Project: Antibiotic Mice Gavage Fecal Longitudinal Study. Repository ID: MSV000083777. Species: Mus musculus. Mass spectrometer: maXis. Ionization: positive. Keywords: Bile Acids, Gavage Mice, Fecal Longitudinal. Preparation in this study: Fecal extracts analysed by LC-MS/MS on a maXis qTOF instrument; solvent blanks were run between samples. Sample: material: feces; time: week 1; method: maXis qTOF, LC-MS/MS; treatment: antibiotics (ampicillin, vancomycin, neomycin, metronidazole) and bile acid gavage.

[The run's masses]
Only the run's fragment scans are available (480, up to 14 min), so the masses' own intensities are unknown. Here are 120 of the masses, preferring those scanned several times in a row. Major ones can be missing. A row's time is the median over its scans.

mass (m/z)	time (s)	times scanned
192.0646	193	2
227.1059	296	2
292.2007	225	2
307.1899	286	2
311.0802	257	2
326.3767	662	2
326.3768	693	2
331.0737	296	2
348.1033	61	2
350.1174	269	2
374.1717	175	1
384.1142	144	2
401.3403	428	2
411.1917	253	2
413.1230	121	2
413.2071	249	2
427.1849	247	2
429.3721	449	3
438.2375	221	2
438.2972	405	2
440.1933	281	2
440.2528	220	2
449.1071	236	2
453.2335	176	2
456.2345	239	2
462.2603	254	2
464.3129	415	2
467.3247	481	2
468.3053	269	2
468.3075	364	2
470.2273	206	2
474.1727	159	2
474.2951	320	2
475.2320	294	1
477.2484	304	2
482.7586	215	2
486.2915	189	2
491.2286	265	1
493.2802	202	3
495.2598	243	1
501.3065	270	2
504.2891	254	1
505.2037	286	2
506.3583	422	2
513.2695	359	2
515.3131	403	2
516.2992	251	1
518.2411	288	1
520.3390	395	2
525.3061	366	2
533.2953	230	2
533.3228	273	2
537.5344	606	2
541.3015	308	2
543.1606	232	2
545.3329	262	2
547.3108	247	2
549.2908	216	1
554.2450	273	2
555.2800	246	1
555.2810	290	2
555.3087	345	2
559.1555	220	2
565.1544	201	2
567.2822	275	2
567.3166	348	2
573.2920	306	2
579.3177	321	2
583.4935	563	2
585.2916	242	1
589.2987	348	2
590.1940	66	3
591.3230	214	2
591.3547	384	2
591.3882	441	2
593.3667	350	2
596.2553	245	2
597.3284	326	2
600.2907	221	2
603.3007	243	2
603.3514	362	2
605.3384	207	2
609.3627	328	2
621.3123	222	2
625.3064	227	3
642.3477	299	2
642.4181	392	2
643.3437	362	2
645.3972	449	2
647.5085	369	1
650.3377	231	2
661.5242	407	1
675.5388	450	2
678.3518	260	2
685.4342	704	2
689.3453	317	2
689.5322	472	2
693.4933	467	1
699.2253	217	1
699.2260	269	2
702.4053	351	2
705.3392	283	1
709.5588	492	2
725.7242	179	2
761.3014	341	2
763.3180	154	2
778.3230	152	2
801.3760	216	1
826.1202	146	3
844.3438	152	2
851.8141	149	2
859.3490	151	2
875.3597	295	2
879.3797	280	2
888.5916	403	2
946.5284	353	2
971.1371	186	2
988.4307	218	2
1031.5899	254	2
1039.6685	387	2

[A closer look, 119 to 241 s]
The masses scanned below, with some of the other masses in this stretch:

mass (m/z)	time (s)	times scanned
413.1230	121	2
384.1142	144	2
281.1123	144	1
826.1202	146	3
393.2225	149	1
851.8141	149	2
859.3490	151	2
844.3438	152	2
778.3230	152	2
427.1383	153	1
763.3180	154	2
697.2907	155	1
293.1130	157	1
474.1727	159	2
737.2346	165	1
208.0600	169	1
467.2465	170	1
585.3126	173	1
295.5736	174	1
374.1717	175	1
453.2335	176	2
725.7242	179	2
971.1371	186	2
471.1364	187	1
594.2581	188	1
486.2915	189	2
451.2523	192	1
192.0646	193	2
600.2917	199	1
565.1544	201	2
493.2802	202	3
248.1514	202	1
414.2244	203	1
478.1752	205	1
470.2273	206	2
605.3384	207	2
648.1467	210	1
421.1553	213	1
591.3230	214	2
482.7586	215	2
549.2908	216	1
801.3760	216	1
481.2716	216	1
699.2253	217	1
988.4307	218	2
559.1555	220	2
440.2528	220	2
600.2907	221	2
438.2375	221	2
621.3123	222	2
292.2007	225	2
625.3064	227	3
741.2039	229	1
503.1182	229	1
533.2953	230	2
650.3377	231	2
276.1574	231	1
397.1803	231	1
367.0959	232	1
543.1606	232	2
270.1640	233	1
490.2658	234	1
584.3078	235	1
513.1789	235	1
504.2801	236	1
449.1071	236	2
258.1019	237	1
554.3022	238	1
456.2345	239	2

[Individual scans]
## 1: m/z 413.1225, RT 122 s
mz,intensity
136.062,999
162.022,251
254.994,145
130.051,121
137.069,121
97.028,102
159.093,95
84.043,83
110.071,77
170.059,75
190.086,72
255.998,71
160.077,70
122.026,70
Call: Ion formula probably C15H21N6O6S+.
Assigned peaks: m/z 97.028 C5H5O2+; m/z 110.071 C5H8N3+; m/z 136.062 C5H6N5+; m/z 162.022 C5H8NO3S+; m/z 190.086 C11H12NO2+; m/z 254.994 C8H5N3O5S+•

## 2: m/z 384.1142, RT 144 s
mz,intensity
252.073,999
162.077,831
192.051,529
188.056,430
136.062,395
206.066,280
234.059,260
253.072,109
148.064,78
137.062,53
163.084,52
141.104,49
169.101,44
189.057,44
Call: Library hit: S-N6-succinyladenosine; C14H17N5O8; [M+H]+; O=C(O)CC(Nc1ncnc2c1ncn2C1OC(CO)C(O)C1O)C(=O)O. A positional isomer or stereoisomer could give the same spectrum.
Assigned peaks: m/z 136.062 C5H6N5+ protonated adenine; m/z 162.077 C7H8N5+; m/z 234.059 C6H10N4O6+•; m/z 252.073 C9H10N5O4+ from *n1cnc2c(NC(CC(=O)O)C(=O)O)ncnc21

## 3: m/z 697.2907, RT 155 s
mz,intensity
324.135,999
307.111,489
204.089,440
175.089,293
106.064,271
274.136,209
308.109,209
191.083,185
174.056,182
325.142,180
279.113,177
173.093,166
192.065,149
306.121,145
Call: Low-mass fragments fit 106.064 C7H8N+.

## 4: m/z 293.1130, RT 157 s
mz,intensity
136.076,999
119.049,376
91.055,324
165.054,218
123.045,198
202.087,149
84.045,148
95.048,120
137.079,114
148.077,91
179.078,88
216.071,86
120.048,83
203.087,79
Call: Composition C14H17N2O5+; not identified further.
Assigned peaks: m/z 84.045 C4H6NO+; m/z 91.055 C7H7+; m/z 95.048 C6H7O+; m/z 119.049 C8H7O+; m/z 136.076 C8H10NO+; m/z 165.054 C9H9O3+

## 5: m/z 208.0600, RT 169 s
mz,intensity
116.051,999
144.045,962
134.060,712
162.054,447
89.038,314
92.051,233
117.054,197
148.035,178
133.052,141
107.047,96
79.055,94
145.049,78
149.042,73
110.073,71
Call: Composition C10H10NO4+; not identified further. This ion alone may not settle the call.
Assigned peaks: m/z 89.038 C7H5+; m/z 133.052 C8H7NO+•; m/z 134.060 C8H8NO+; m/z 144.045 C9H6NO+; m/z 162.054 C9H8NO2+

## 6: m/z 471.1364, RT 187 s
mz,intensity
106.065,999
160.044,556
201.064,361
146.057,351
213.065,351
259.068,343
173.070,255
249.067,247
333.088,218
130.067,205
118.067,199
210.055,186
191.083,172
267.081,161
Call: Ion formula probably C19H27N4O6S2+. This scan alone may not settle the call.
Assigned peaks: m/z 106.065 C7H8N+; m/z 173.070 C10H9N2O+; m/z 210.055 C13H8NO2+; m/z 213.065 C4H13N4O4S+; m/z 259.068 C9H15N4OS2+

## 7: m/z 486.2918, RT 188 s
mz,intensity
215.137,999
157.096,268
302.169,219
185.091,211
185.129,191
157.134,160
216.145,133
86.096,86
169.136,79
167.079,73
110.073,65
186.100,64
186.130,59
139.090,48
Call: Likely formula C22H39N5O7 ([M+H]+, ion C22H40N5O7+). Likely class: Polypeptides.
Chance of each structure for C22H39N5O7 [M+H]+: CC(C)CC(N)C(=O)NC(C)C(=O)NC(CO)C(=O)N1CCCC1C(=O)NC(C(=O)O)C(C)C (in silico) 9%; CC(C)CC(NC(=O)C(C)N)C(=O)NC(CO)C(=O)N1CCCC1C(=O)NC(C(=O)O)C(C)C (in silico) 3%; other 88%
Assigned peaks: m/z 86.096 C5H12N+; m/z 157.096 C7H13N2O2+; m/z 157.134 C8H17N2O+; m/z 185.091 C6H11N5O2+•; m/z 185.129 C9H17N2O2+; m/z 216.145 C8H18N5O2+

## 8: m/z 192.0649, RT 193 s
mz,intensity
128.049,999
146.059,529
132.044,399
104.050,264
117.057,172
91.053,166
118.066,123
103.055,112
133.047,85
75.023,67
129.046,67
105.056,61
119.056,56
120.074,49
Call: [M+H]+, C10H9NO3, O=C(O)CC1C(=O)Nc2ccccc21, (2-oxo-2,3-dihydro-1H-indol-3-yl)acetic acid [level 2] Could also be 2-oxo-1,2,3,4-tetrahydroquinoline-4-carboxylic acid (O=C1CC(C(=O)O)c2ccccc2N1).
Assigned peaks: m/z 103.055 C8H7+; m/z 104.050 C7H6N+; m/z 117.057 C8H7N+•; m/z 118.066 C8H8N+; m/z 128.049 C9H6N+; m/z 132.044 C8H6NO+; m/z 146.059 C9H8NO+

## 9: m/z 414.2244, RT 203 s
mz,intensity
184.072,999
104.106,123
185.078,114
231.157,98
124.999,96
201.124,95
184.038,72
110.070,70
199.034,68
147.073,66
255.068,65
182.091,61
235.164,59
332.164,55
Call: Ion formula probably C17H37NO8P+. This scan alone may not settle the call.

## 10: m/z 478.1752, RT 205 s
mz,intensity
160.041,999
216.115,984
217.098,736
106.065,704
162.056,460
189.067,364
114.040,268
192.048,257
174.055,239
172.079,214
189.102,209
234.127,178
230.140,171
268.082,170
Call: Low-mass fragments fit 106.065 C7H8N+.

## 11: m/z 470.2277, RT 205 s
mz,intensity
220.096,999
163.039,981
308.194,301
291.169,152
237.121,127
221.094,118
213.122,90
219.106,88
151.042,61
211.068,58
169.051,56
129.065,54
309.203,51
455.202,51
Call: Tentative: Di-caffeoyl-spermidine (C25H31N3O6, [M+H]+), O=C(C=Cc1ccc(O)c(O)c1)NCCCCNCCCNC(=O)C=Cc1ccc(O)c(O)c1, or a close isomer.
Assigned peaks: m/z 163.039 C9H7O3+; m/z 220.096 C12H14NO3+; m/z 291.169 C16H23N2O3+

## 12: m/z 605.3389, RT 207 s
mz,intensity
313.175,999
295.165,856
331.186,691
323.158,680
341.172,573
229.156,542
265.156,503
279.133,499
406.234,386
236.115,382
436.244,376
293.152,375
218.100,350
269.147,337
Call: Likely formula C27H48N4O11 ([M+H]+, ion C27H49N4O11+).
Assigned peaks: m/z 236.115 C12H16N2O3+•; m/z 265.156 C17H19N3+•; m/z 279.133 C14H19N2O4+; m/z 293.152 C18H19N3O+•; m/z 295.165 C15H23N2O4+; m/z 313.175 C15H25N2O5+; m/z 331.186 C15H27N2O6+; m/z 406.234 C23H34O6+•; m/z 436.244 C24H36O7+•

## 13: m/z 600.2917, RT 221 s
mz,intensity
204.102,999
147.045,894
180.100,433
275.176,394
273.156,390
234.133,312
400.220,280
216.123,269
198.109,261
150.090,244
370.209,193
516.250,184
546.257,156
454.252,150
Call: Likely formula C31H41N3O9 ([M+H]+, ion C31H42N3O9+).
Chance of each structure for C31H41N3O9 [M+H]+: O=C(C=Cc1ccc(O)cc1)NCCCN(CCCCNCC(=O)C(O)C(O)C(O)CO)C(=O)C=Cc1ccc(O)cc1 (in silico) 15%; other 85%
Assigned peaks: m/z 147.045 C9H7O2+; m/z 150.090 C9H12NO+; m/z 198.109 C5H16N3O5+; m/z 204.102 C12H14NO2+; m/z 216.123 C10H18NO4+; m/z 234.133 C10H20NO5+; m/z 275.176 C16H23N2O2+; m/z 370.209 C18H30N2O6+•; m/z 400.220 C19H32N2O7+•; m/z 454.252 C22H36N3O7+; m/z 516.250 C30H34N3O5+; m/z 546.257 C28H38N2O9+•

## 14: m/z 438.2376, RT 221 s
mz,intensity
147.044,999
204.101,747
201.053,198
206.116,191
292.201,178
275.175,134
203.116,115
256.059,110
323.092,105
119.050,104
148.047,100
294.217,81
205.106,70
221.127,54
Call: Level 3: C25H31N3O4 | [M+H]+ | Dicoumaroyl Spermidine or isomer | O=C(C=Cc1ccc(O)cc1)NCCCCNCCCNC(=O)C=Cc1ccc(O)cc1.
Assigned peaks: m/z 119.050 C8H7O+; m/z 147.044 C9H7O2+; m/z 204.101 C12H14NO2+; m/z 275.175 C16H23N2O2+; m/z 292.201 C16H26N3O2+

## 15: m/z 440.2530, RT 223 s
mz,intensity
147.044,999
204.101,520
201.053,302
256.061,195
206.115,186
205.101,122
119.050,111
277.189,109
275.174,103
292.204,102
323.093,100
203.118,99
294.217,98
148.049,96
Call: Likely formula C25H33N3O4 ([M+H]+, ion C25H34N3O4+).
Chance of each structure for C25H33N3O4 [M+H]+: O=C(C=Cc1ccc(O)cc1)NCCCNCCCCNC(=O)CCc1ccc(O)cc1 (in silico) 9%; NCCCCN(CCCNC(=O)C=Cc1ccc(O)cc1)C(=O)CCc1ccc(O)cc1 (in silico) 3%; other 88%
Assigned peaks: m/z 119.050 C8H7O+; m/z 147.044 C9H7O2+; m/z 201.053 C10H7N3O2+•; m/z 203.118 C12H15N2O+; m/z 204.101 C12H14NO2+; m/z 205.101 C16H13+; m/z 275.174 C16H23N2O2+; m/z 292.204 C18H28O3+•; m/z 294.217 C16H28N3O2+

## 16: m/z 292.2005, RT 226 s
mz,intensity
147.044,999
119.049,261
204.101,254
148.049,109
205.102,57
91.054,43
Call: Likely formula C16H25N3O2 ([M+H]+, ion C16H26N3O2+).
Chance of each structure for C16H25N3O2 [M+H]+: p-Coumaroyl spermidine, NCCCNCCCCNC(=O)C=Cc1ccc(O)cc1 18%; NCCCCNCCCNC(=O)C=Cc1ccc(O)cc1 (in silico) 16%; other 66%
Assigned peaks: m/z 91.054 C7H7+; m/z 119.049 C8H7O+; m/z 147.044 C9H7O2+; m/z 204.101 C12H14NO2+

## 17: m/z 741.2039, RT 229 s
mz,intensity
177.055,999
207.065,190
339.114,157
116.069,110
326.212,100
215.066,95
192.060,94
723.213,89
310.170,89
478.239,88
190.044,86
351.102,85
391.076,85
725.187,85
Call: Likely formula C36H36O17 ([M+H]+, ion C36H37O17+). This scan alone may not settle the call.
Assigned peaks: m/z 177.055 C10H9O3+; m/z 207.065 C11H11O4+; m/z 351.102 C24H15O3+

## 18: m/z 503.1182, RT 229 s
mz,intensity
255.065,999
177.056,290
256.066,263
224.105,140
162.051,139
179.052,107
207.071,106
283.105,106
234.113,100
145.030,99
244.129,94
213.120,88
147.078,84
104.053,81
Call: Likely formula C24H22O12 ([M+H]+, ion C24H23O12+). This scan alone may not settle the call.
Chance of each structure for C24H22O12 [M+H]+: O=C(O)CC(=O)OCC1OC(Oc2cc(O)c3c(=O)c(-c4ccccc4)coc3c2)C(O)C(O)C1O 13%; O=C(O)CC(=O)OC1C(Oc2ccc3c(=O)c(-c4ccc(O)cc4)coc3c2)OC(CO)C(O)C1O 6%; Malonyldaidzin, O=C(O)CC(=O)OCC1OC(Oc2ccc3c(=O)c(-c4ccc(O)cc4)coc3c2)C(O)C(O)C1O 5%; other 76%
Assigned peaks: m/z 255.065 C15H11O4+

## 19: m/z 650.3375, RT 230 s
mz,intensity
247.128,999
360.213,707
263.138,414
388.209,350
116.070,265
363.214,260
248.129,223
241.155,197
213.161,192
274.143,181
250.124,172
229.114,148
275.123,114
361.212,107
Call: Likely formula C31H47N5O10 ([M+H]+, ion C31H48N5O10+).
Assigned peaks: m/z 116.070 C5H10NO2+; m/z 229.114 C5H17N4O6+; m/z 241.155 C12H21N2O3+; m/z 263.138 C14H19N2O3+; m/z 274.143 C16H20NO3+; m/z 275.123 C11H19N2O6+; m/z 360.213 C16H30N3O6+; m/z 361.212 C20H29N2O4+; m/z 363.214 C16H31N2O7+

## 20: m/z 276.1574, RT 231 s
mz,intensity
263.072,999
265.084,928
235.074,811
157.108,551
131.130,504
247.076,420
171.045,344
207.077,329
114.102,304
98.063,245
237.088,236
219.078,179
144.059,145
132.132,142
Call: Low-mass fragments fit 157.108 C6H13N4O+, 114.102 C5H12N3+.

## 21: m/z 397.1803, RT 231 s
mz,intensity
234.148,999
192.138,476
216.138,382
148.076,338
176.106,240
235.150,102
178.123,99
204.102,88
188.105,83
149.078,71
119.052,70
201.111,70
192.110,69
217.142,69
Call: Ion formula probably C19H29N2O5S+.
Assigned peaks: m/z 119.052 C5H11OS+; m/z 148.076 C9H10NO+; m/z 176.106 C11H14NO+; m/z 178.123 C11H16NO+; m/z 192.138 C12H18NO+; m/z 201.111 C10H17O4+; m/z 204.102 C12H14NO2+; m/z 216.138 C14H18NO+; m/z 234.148 C14H20NO2+

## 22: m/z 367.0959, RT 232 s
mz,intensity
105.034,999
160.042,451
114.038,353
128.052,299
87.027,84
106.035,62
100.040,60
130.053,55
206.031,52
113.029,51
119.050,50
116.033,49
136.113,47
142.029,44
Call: Ion formula probably C16H19N2O6S+. This scan alone may not settle the call.
Chance of each structure for C16H18N2O6S [M+H]+: 4-Hydroxypenicillin V, CC1(C)SC2C(NC(=O)COc3ccc(O)cc3)C(=O)N2C1C(=O)O 22%; CC1(C)SC(C(NC(=O)C(=O)c2ccccc2)C(=O)O)NC1C(=O)O (in silico) 8%; other 70%
Assigned peaks: m/z 87.027 C4H7S+; m/z 100.040 C4H6NO2+; m/z 105.034 C7H5O+; m/z 128.052 C6H10NS+; m/z 160.042 C6H10NO2S+

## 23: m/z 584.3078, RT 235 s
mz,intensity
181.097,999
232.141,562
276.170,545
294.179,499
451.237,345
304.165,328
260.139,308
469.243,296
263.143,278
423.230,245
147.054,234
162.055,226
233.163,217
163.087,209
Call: Ion formula probably C30H42N5O7+.
Assigned peaks: m/z 147.054 C8H7N2O+; m/z 162.055 C9H8NO2+; m/z 163.087 C9H11N2O+; m/z 181.097 C9H13N2O2+; m/z 260.139 C14H18N3O2+; m/z 263.143 C19H19O+; m/z 276.170 C15H22N3O2+; m/z 304.165 C16H22N3O3+; m/z 423.230 C28H29N3O+•; m/z 451.237 C28H29N5O+•; m/z 469.243 C25H33N4O5+

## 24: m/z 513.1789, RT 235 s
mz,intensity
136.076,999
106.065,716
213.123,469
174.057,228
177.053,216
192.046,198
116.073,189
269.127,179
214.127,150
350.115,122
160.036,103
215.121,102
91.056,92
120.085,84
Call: Low-mass fragments fit 136.076 C8H10NO+, 106.065 C7H8N+. Often a marker: 136.076 (tyrosine immonium); isomers are possible.

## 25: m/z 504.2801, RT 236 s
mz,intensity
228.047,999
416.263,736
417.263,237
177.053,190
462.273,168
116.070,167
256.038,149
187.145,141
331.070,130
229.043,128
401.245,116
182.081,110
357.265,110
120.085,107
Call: Ion formula probably C25H38N5O6+. The call may need more than this one scan.

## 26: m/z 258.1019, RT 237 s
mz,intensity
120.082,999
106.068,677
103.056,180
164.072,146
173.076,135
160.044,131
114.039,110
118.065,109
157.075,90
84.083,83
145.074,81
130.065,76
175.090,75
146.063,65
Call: Low-mass fragments fit 130.065 C9H8N+, 118.065 C8H8N+.

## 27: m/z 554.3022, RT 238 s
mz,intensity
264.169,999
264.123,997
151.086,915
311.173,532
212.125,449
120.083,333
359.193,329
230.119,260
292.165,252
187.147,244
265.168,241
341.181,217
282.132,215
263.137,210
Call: Low-mass fragments fit 151.086 C8H11N2O+.

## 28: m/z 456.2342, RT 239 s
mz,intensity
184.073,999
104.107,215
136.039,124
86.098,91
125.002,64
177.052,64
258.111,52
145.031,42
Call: Ion formula probably C19H39NO9P+. Likely class: Glycerophospholipids.
Assigned peaks: m/z 104.107 C5H14NO+; m/z 136.039 C7H6NO2+; m/z 184.073 C5H15NO4P+; m/z 258.111 C8H21NO6P+

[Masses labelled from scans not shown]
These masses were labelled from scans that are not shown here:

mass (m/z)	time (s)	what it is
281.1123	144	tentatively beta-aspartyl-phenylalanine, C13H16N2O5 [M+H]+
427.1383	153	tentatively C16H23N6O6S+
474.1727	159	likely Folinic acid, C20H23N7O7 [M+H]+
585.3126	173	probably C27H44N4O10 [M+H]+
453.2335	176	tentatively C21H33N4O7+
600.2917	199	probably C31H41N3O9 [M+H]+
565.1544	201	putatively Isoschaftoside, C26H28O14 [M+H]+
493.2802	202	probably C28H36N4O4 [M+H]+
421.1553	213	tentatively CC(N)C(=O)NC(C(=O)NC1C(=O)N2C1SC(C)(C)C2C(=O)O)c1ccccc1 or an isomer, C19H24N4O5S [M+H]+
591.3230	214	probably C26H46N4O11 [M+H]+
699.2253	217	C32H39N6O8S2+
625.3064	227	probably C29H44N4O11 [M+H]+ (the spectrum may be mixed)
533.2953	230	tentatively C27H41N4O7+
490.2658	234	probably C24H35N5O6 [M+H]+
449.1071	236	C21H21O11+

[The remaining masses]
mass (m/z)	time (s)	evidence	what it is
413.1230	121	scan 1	tentatively C15H21N6O6S+
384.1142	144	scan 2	putatively S-N6-succinyladenosine, C14H17N5O8 [M+H]+
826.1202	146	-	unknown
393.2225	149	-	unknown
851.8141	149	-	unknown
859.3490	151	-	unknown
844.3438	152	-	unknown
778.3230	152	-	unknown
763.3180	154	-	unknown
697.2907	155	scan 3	unknown
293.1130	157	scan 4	C14H17N2O5+
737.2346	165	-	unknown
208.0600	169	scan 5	probably C10H10NO4+
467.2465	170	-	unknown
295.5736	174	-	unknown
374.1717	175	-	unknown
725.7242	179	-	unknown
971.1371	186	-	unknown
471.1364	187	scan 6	tentatively C19H27N4O6S2+
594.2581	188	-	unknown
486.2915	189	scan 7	probably C22H39N5O7 [M+H]+
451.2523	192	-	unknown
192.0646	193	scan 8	putatively (2-oxo-2,3-dihydro-1H-indol-3-yl)acetic acid or an isomer, C10H9NO3 [M+H]+
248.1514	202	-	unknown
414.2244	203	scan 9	tentatively C17H37NO8P+
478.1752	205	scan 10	unknown
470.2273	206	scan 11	tentatively Di-caffeoyl-spermidine or an isomer, C25H31N3O6 [M+H]+
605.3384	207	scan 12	probably C27H48N4O11 [M+H]+
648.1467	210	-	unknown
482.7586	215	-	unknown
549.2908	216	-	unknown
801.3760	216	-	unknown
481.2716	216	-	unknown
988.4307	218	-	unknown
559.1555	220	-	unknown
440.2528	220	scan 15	probably C25H33N3O4 [M+H]+
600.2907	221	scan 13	probably C31H41N3O9 [M+H]+
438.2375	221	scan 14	tentatively Dicoumaroyl Spermidine or an isomer, C25H31N3O4 [M+H]+
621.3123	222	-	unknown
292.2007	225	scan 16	probably C16H25N3O2 [M+H]+
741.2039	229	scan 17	probably C36H36O17 [M+H]+
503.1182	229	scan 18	probably C24H22O12 [M+H]+
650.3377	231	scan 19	probably C31H47N5O10 [M+H]+
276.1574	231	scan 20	unknown
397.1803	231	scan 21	tentatively C19H29N2O5S+
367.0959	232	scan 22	tentatively C16H19N2O6S+
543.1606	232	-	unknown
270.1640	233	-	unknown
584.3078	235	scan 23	tentatively C30H42N5O7+
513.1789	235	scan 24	unknown
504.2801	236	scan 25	tentatively C25H38N5O6+
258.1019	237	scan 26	unknown
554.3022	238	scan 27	unknown
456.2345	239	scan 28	tentatively C19H39NO9P+